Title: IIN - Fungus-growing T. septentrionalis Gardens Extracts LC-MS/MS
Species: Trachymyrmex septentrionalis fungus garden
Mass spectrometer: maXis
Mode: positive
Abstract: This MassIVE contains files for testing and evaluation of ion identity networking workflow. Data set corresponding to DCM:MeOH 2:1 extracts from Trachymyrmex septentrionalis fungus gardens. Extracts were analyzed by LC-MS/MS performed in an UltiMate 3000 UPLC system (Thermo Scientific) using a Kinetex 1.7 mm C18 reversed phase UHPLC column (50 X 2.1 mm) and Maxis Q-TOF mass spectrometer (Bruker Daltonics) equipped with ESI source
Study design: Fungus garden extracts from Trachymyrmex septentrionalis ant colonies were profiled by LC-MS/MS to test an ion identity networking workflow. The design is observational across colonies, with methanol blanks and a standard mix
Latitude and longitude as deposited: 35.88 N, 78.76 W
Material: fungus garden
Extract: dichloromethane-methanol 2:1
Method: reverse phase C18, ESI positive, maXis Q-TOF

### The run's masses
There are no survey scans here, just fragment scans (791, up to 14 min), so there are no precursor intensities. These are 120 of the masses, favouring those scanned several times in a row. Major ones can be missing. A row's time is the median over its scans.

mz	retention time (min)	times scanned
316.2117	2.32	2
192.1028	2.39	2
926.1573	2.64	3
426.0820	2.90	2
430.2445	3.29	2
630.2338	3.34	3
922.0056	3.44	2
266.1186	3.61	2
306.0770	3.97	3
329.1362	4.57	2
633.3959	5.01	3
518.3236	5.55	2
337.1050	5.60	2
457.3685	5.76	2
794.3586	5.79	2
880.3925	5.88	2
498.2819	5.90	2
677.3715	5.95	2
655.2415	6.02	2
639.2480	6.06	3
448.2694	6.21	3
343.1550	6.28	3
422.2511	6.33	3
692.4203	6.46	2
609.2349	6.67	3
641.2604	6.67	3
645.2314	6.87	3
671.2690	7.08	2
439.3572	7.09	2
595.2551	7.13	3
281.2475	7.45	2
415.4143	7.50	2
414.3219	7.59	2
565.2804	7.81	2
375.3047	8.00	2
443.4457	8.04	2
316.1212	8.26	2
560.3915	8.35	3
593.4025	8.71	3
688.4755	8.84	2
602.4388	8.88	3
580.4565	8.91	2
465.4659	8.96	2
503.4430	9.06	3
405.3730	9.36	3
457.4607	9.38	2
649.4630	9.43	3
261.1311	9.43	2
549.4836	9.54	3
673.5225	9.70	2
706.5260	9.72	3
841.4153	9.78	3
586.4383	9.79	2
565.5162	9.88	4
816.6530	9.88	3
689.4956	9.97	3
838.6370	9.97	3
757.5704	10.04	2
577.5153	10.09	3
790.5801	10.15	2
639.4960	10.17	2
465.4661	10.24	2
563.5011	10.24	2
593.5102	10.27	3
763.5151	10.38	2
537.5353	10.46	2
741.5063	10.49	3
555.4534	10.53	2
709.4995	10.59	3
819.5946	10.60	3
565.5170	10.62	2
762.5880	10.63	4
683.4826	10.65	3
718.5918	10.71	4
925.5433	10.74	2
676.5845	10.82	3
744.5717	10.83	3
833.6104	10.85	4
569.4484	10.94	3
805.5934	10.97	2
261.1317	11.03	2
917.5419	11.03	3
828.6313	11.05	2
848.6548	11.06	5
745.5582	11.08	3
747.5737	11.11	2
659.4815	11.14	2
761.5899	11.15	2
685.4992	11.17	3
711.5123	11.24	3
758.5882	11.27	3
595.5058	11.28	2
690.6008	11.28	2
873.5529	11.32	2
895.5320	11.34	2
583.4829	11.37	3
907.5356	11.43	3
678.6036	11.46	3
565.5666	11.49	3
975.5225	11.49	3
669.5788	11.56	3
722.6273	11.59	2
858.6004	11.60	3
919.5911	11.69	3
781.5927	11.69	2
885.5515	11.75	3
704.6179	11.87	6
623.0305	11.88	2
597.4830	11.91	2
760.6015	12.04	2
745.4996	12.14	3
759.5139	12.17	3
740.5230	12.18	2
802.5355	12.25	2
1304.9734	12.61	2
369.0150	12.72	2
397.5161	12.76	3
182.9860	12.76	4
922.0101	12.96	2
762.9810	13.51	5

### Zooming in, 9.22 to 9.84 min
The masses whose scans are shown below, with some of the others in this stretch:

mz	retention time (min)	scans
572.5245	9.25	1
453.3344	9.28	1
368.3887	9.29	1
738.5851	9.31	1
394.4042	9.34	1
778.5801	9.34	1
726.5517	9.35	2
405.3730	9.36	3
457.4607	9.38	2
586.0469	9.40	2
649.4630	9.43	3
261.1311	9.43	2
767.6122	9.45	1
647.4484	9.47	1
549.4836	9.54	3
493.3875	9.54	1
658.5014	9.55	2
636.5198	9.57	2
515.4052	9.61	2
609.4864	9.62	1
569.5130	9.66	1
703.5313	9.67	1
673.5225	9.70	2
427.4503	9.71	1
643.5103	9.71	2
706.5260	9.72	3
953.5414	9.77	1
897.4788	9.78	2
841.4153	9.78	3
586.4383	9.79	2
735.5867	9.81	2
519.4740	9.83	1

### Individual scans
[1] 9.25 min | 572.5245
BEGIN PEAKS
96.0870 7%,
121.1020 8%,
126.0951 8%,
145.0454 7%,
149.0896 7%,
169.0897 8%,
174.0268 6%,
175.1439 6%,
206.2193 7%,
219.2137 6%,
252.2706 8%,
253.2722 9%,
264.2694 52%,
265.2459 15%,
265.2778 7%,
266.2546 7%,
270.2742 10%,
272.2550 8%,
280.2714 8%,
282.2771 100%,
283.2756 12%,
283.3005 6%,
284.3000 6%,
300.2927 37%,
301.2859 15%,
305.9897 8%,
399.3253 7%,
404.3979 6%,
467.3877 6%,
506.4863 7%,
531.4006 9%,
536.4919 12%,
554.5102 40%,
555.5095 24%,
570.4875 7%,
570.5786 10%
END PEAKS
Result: Ion formula C34H70NO5+; adduct and structure open. Estimated probability 0.98.
Peaks: 554.5102 C34H68NO4+ loss of H2O | 283.3005 C19H39O+ | 282.2771 C18H36NO+ | 264.2694 C18H34N+ | 252.2706 C17H34N+ | 121.1020 C9H13+

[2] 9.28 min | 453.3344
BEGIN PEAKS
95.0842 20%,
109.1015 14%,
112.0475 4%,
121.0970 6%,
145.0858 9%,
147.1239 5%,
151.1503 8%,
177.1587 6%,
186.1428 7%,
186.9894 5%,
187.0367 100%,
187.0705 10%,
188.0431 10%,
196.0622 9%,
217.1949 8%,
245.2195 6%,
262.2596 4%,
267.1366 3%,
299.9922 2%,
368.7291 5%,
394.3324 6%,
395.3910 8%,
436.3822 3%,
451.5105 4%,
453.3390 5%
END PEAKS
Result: Tentative composition C28H46NaO3+. This ion alone may not settle the call. Estimated probability 0.77.
Peaks: 217.1949 C16H25+ | 187.0367 C9H8NaO3+ | 145.0858 C7H13O3+ | 109.1015 C8H13+

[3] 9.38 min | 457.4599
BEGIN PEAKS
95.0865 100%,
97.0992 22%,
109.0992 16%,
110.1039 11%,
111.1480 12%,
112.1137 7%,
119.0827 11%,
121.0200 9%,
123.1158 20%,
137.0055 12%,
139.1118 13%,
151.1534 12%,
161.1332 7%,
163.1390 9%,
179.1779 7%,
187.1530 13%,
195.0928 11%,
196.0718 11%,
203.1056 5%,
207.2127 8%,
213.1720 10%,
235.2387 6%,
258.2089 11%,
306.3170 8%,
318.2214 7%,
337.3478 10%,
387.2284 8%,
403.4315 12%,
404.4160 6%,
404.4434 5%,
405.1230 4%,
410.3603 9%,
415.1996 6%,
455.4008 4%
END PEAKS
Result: Ion formula C29H61O3+; adduct and structure open. A better scan would help confirm this. Some main peaks are unassigned, so the spectrum may be mixed.

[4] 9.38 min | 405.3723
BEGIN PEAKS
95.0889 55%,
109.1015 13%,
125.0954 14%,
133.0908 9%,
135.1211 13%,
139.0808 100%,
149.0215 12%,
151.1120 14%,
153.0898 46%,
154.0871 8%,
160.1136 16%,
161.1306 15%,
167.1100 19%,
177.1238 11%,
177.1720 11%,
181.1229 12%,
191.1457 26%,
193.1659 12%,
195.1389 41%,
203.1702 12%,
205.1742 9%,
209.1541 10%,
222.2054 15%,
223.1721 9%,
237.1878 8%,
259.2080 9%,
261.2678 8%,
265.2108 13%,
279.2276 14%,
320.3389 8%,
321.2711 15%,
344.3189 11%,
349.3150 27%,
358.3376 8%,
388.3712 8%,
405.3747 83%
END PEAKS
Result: Fragments with one fitting formula: 154.0871 C8H12NO2+, 109.1015 C8H13+.

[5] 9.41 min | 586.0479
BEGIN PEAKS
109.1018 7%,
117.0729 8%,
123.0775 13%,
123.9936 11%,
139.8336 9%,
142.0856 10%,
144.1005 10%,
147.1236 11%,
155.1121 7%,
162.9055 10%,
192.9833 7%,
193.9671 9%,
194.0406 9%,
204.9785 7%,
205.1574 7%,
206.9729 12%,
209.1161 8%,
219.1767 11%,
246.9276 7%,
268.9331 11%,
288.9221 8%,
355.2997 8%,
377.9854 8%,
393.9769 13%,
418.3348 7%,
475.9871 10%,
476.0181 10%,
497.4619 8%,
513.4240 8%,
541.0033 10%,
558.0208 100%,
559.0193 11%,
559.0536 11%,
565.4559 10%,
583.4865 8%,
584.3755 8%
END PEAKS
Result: Fragments with one fitting formula: 147.1236 C5H15N4O+, 109.1018 C8H13+.

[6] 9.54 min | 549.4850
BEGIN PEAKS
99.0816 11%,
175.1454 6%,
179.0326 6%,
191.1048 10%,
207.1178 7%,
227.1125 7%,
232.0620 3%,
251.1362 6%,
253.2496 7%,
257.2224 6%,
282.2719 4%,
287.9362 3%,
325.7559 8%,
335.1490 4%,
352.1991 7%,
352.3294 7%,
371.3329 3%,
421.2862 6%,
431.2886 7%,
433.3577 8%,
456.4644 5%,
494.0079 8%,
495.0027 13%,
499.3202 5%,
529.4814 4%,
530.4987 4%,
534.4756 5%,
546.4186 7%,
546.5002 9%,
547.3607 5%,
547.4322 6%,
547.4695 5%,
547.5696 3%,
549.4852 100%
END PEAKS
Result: Losses from the precursor: HF to 529.4814. Fragments with one fitting formula: 99.0816 C6H11O+.

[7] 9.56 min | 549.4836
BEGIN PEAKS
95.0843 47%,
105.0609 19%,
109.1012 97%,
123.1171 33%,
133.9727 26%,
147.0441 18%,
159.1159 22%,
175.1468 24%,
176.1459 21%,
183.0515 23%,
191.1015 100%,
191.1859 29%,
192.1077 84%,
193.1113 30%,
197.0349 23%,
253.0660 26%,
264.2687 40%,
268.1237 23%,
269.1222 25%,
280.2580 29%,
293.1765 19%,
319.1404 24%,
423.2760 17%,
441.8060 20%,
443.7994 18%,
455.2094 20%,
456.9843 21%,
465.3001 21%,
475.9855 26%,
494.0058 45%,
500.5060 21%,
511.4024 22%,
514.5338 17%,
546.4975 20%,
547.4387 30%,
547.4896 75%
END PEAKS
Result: Fragments with one fitting formula: 123.1171 C9H15+, 109.1012 C8H13+.

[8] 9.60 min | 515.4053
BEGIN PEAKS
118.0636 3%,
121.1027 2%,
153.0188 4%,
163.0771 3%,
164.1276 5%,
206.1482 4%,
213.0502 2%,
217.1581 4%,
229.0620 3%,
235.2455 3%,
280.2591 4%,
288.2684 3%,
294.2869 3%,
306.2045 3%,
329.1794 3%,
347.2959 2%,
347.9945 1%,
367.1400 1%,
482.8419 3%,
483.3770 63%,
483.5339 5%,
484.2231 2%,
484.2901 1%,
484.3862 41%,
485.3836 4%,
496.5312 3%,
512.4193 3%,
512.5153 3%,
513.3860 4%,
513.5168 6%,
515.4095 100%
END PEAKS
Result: [M+Na]+ of C31H56O4; best candidate, uncertain: COC(C)(C)CCCC(C)(O)C1CCC2(C)C1C(O)CC1C3(C)CCC(O)C(C)(C)C3CCC12C. A better scan would help confirm this. Estimated probability 0.66.
Candidates for C31H56O4 [M+Na]+, with the chance of each: COC(C)(C)CCCC(C)(O)C1CCC2(C)C1C(O)CC1C3(C)CCC(O)C(C)(C)C3CCC12C 66% | other 34%
Peaks: 515.4095 C31H56NaO4+ precursor | 483.3770 C30H52NaO3+ loss of CH4O | 217.1581 C15H21O+

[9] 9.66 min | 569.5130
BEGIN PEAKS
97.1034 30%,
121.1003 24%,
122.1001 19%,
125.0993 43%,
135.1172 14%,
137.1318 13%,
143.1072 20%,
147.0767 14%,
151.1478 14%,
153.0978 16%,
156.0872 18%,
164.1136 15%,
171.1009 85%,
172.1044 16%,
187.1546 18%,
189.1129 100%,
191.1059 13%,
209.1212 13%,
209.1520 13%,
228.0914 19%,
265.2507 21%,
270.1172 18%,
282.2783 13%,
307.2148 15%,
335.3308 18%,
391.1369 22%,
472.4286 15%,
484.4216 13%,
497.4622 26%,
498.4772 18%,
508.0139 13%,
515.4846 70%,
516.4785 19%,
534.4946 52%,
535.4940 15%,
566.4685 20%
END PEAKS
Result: Tentative composition C35H69O5+.

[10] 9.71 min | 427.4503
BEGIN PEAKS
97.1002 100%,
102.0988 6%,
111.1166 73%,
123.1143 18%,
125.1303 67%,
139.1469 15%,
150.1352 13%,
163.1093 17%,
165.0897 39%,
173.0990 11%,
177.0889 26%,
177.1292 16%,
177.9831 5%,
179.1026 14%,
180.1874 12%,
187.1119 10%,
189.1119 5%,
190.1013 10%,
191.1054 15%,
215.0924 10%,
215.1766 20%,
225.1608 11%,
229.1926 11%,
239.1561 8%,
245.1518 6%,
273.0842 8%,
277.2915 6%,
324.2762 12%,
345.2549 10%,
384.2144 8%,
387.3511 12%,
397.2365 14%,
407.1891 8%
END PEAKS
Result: Tentative composition C28H59O2+.

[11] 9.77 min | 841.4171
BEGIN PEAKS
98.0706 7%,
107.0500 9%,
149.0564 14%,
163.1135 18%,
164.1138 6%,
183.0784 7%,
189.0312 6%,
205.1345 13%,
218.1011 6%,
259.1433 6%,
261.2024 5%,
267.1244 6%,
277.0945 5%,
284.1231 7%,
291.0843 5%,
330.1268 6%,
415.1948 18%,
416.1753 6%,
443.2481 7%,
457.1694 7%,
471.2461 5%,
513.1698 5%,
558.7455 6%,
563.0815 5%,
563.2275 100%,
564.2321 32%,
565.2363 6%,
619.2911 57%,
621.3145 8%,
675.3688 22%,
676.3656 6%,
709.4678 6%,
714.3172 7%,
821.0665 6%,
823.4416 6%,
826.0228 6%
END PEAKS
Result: [M+H]+ of C49H60O12; best candidate, uncertain: CC(C)(C)c1cc(CCC(=O)OCC(COC(=O)CCc2ccc(O)cc2)(COC(=O)CCc2ccc(O)cc2)COC(=O)CCc2ccc(O)cc2)cc(C(C)(C)C)c1O. Estimated probability 0.59. Class: Carboxylic acids and derivatives. A better scan would help confirm this.
Candidates for C49H60O12 [M+H]+, with the chance of each: CC(C)(C)c1cc(CCC(=O)OCC(COC(=O)CCc2ccc(O)cc2)(COC(=O)CCc2ccc(O)cc2)COC(=O)CCc2ccc(O)cc2)cc(C(C)(C)C)c1O 59% | other 41%
Peaks: 619.2911 C36H43O9+ | 563.2275 C32H35O9+ | 471.2461 C20H39O12+ | 457.1694 C21H29O11+ | 443.2481 C19H39O11+ | 415.1948 C20H31O9+ | 291.0843 C15H15O6+ | 267.1244 C14H19O5+ | 107.0500 C7H7O+

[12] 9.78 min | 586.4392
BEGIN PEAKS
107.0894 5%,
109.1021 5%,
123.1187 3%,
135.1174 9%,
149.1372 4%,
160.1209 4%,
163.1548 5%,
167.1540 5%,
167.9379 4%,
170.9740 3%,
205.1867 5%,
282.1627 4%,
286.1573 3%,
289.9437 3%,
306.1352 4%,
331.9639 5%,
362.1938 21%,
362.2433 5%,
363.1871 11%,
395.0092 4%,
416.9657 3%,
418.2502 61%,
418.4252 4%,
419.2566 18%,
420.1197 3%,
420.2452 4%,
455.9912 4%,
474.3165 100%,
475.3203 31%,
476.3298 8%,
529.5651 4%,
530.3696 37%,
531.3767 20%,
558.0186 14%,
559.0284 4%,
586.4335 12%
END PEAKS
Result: Fragments with one fitting formula: 167.1540 C10H19N2+, 163.1548 C6H19N4O+, 135.1174 C10H15+.

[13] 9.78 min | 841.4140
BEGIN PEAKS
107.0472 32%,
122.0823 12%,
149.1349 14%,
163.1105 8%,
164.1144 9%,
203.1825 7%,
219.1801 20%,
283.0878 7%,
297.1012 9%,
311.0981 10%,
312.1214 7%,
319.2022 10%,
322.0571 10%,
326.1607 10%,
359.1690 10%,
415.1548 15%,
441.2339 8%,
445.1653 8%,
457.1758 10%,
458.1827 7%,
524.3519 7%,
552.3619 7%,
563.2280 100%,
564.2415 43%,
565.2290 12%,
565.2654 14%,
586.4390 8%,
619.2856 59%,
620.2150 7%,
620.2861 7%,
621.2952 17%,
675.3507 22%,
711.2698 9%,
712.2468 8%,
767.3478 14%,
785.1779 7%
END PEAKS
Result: [M+H]+ of C49H60O12; best candidate, uncertain: CC(C)(C)c1cc(CCC(=O)OCC(COC(=O)CCc2ccc(O)cc2)(COC(=O)CCc2ccc(O)cc2)COC(=O)CCc2ccc(O)cc2)cc(C(C)(C)C)c1O. Estimated probability 0.59. Class: Carboxylic acids and derivatives. A better scan would help confirm this.
Candidates for C49H60O12 [M+H]+, with the chance of each: CC(C)(C)c1cc(CCC(=O)OCC(COC(=O)CCc2ccc(O)cc2)(COC(=O)CCc2ccc(O)cc2)COC(=O)CCc2ccc(O)cc2)cc(C(C)(C)C)c1O 59% | other 41%
Peaks: 767.3478 C45H51O11+ loss of C4H10O | 621.2952 C32H45O12+ | 619.2856 C36H43O9+ | 565.2654 C29H41O11+ | 565.2290 C28H37O12+ | 563.2280 C32H35O9+ | 457.1758 C32H25O3+ | 445.1653 C27H25O6+ | 441.2339 C19H37O11+ | 415.1548 C26H23O5+ | 359.1690 C17H27O8+ | 311.0981 C11H19O10+ | 163.1105 C11H15O+

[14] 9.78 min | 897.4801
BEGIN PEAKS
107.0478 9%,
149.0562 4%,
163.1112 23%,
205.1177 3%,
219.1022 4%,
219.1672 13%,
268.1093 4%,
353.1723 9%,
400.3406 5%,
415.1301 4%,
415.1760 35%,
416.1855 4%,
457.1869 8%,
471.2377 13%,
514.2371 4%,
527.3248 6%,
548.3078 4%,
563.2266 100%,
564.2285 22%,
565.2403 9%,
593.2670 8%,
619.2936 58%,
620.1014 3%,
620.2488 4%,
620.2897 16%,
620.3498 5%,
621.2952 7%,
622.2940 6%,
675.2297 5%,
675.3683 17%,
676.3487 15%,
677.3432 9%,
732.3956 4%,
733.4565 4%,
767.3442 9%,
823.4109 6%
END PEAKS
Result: Tentative composition C53H69O12+. Estimated probability 0.57.
Candidates for C53H68O12 [M+H]+, with the chance of each: CC(C)(C)c1cc(CCC(=O)OCC(COC(=O)CCc2ccc(O)cc2)(COC(=O)CCc2ccc(O)cc2)COC(=O)CCc2cc(C(C)(C)C)c(O)c(C(C)(C)C)c2)ccc1O (in silico) 14% | other 86%
Peaks: 823.4109 C49H59O11+ loss of C4H10O | 767.3442 C45H51O11+ | 677.3432 C43H49O7+ | 619.2936 C36H43O9+ | 565.2403 C32H37O9+ | 563.2266 C32H35O9+ | 527.3248 C28H47O9+ | 471.2377 C27H35O7+ | 457.1869 C25H29O8+ | 415.1760 C23H27O7+ | 415.1301 C29H19O3+ | 353.1723 C22H25O4+ | 219.1022 C13H15O3+ | 163.1112 C11H15O+ | 107.0478 C7H7O+

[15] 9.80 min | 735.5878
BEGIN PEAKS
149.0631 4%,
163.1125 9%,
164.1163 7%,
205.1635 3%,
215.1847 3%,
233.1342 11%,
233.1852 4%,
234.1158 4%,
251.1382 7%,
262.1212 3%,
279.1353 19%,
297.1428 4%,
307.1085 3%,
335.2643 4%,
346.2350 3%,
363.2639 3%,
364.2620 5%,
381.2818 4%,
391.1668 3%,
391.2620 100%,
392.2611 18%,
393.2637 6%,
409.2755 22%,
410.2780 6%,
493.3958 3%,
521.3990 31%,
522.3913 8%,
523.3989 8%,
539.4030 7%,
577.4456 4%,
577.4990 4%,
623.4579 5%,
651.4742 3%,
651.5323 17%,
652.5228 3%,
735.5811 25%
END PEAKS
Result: Tentative composition C43H79N2O7+. Estimated probability 0.59.
Peaks: 735.5811 C43H79N2O7+ precursor | 623.4579 C35H63N2O7+ | 577.4456 C35H61O6+ | 539.4030 C30H55N2O6+ | 523.3989 C31H55O6+ | 521.3990 C30H53N2O5+ | 364.2620 C25H34NO+ | 297.1428 C14H21N2O5+ | 279.1353 C14H19N2O4+ | 251.1382 C13H19N2O3+ | 233.1342 C18H17+ | 163.1125 C11H15O+

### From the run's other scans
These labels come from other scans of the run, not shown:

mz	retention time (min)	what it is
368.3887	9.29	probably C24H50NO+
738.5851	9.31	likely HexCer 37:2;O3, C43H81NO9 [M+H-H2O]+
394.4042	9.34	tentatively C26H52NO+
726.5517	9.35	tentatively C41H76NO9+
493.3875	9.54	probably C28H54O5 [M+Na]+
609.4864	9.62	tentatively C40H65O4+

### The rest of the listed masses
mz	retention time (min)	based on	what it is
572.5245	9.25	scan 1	C34H70NO5+
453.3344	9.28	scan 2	tentatively C28H46NaO3+
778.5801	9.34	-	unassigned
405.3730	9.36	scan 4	unassigned
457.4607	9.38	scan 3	probably C29H61O3+ (the spectrum may be mixed)
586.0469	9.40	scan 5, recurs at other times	unassigned (perhaps background, or a peak's tail)
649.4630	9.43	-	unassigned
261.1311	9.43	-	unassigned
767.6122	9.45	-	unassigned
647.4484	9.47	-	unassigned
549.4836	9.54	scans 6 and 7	unassigned
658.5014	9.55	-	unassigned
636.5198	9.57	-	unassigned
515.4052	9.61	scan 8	tentatively COC(C)(C)CCCC(C)(O)C1CCC2(C)C1C(O)CC1C3(C)CCC(O)C(C)(C)C3CCC12C, C31H56O4 [M+Na]+
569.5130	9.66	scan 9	tentatively C35H69O5+
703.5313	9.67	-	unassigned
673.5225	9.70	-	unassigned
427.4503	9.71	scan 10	tentatively C28H59O2+
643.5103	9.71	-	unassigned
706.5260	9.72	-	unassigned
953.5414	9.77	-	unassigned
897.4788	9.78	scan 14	tentatively C53H69O12+
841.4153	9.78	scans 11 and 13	tentatively CC(C)(C)c1cc(CCC(=O)OCC(COC(=O)CCc2ccc(O)cc2)(COC(=O)CCc2ccc(O)cc2)COC(=O)CCc2ccc(O)cc2)cc(C(C)(C)C)c1O, C49H60O12 [M+H]+, usually a lab contaminant
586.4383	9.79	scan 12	unassigned
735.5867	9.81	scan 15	tentatively C43H79N2O7+
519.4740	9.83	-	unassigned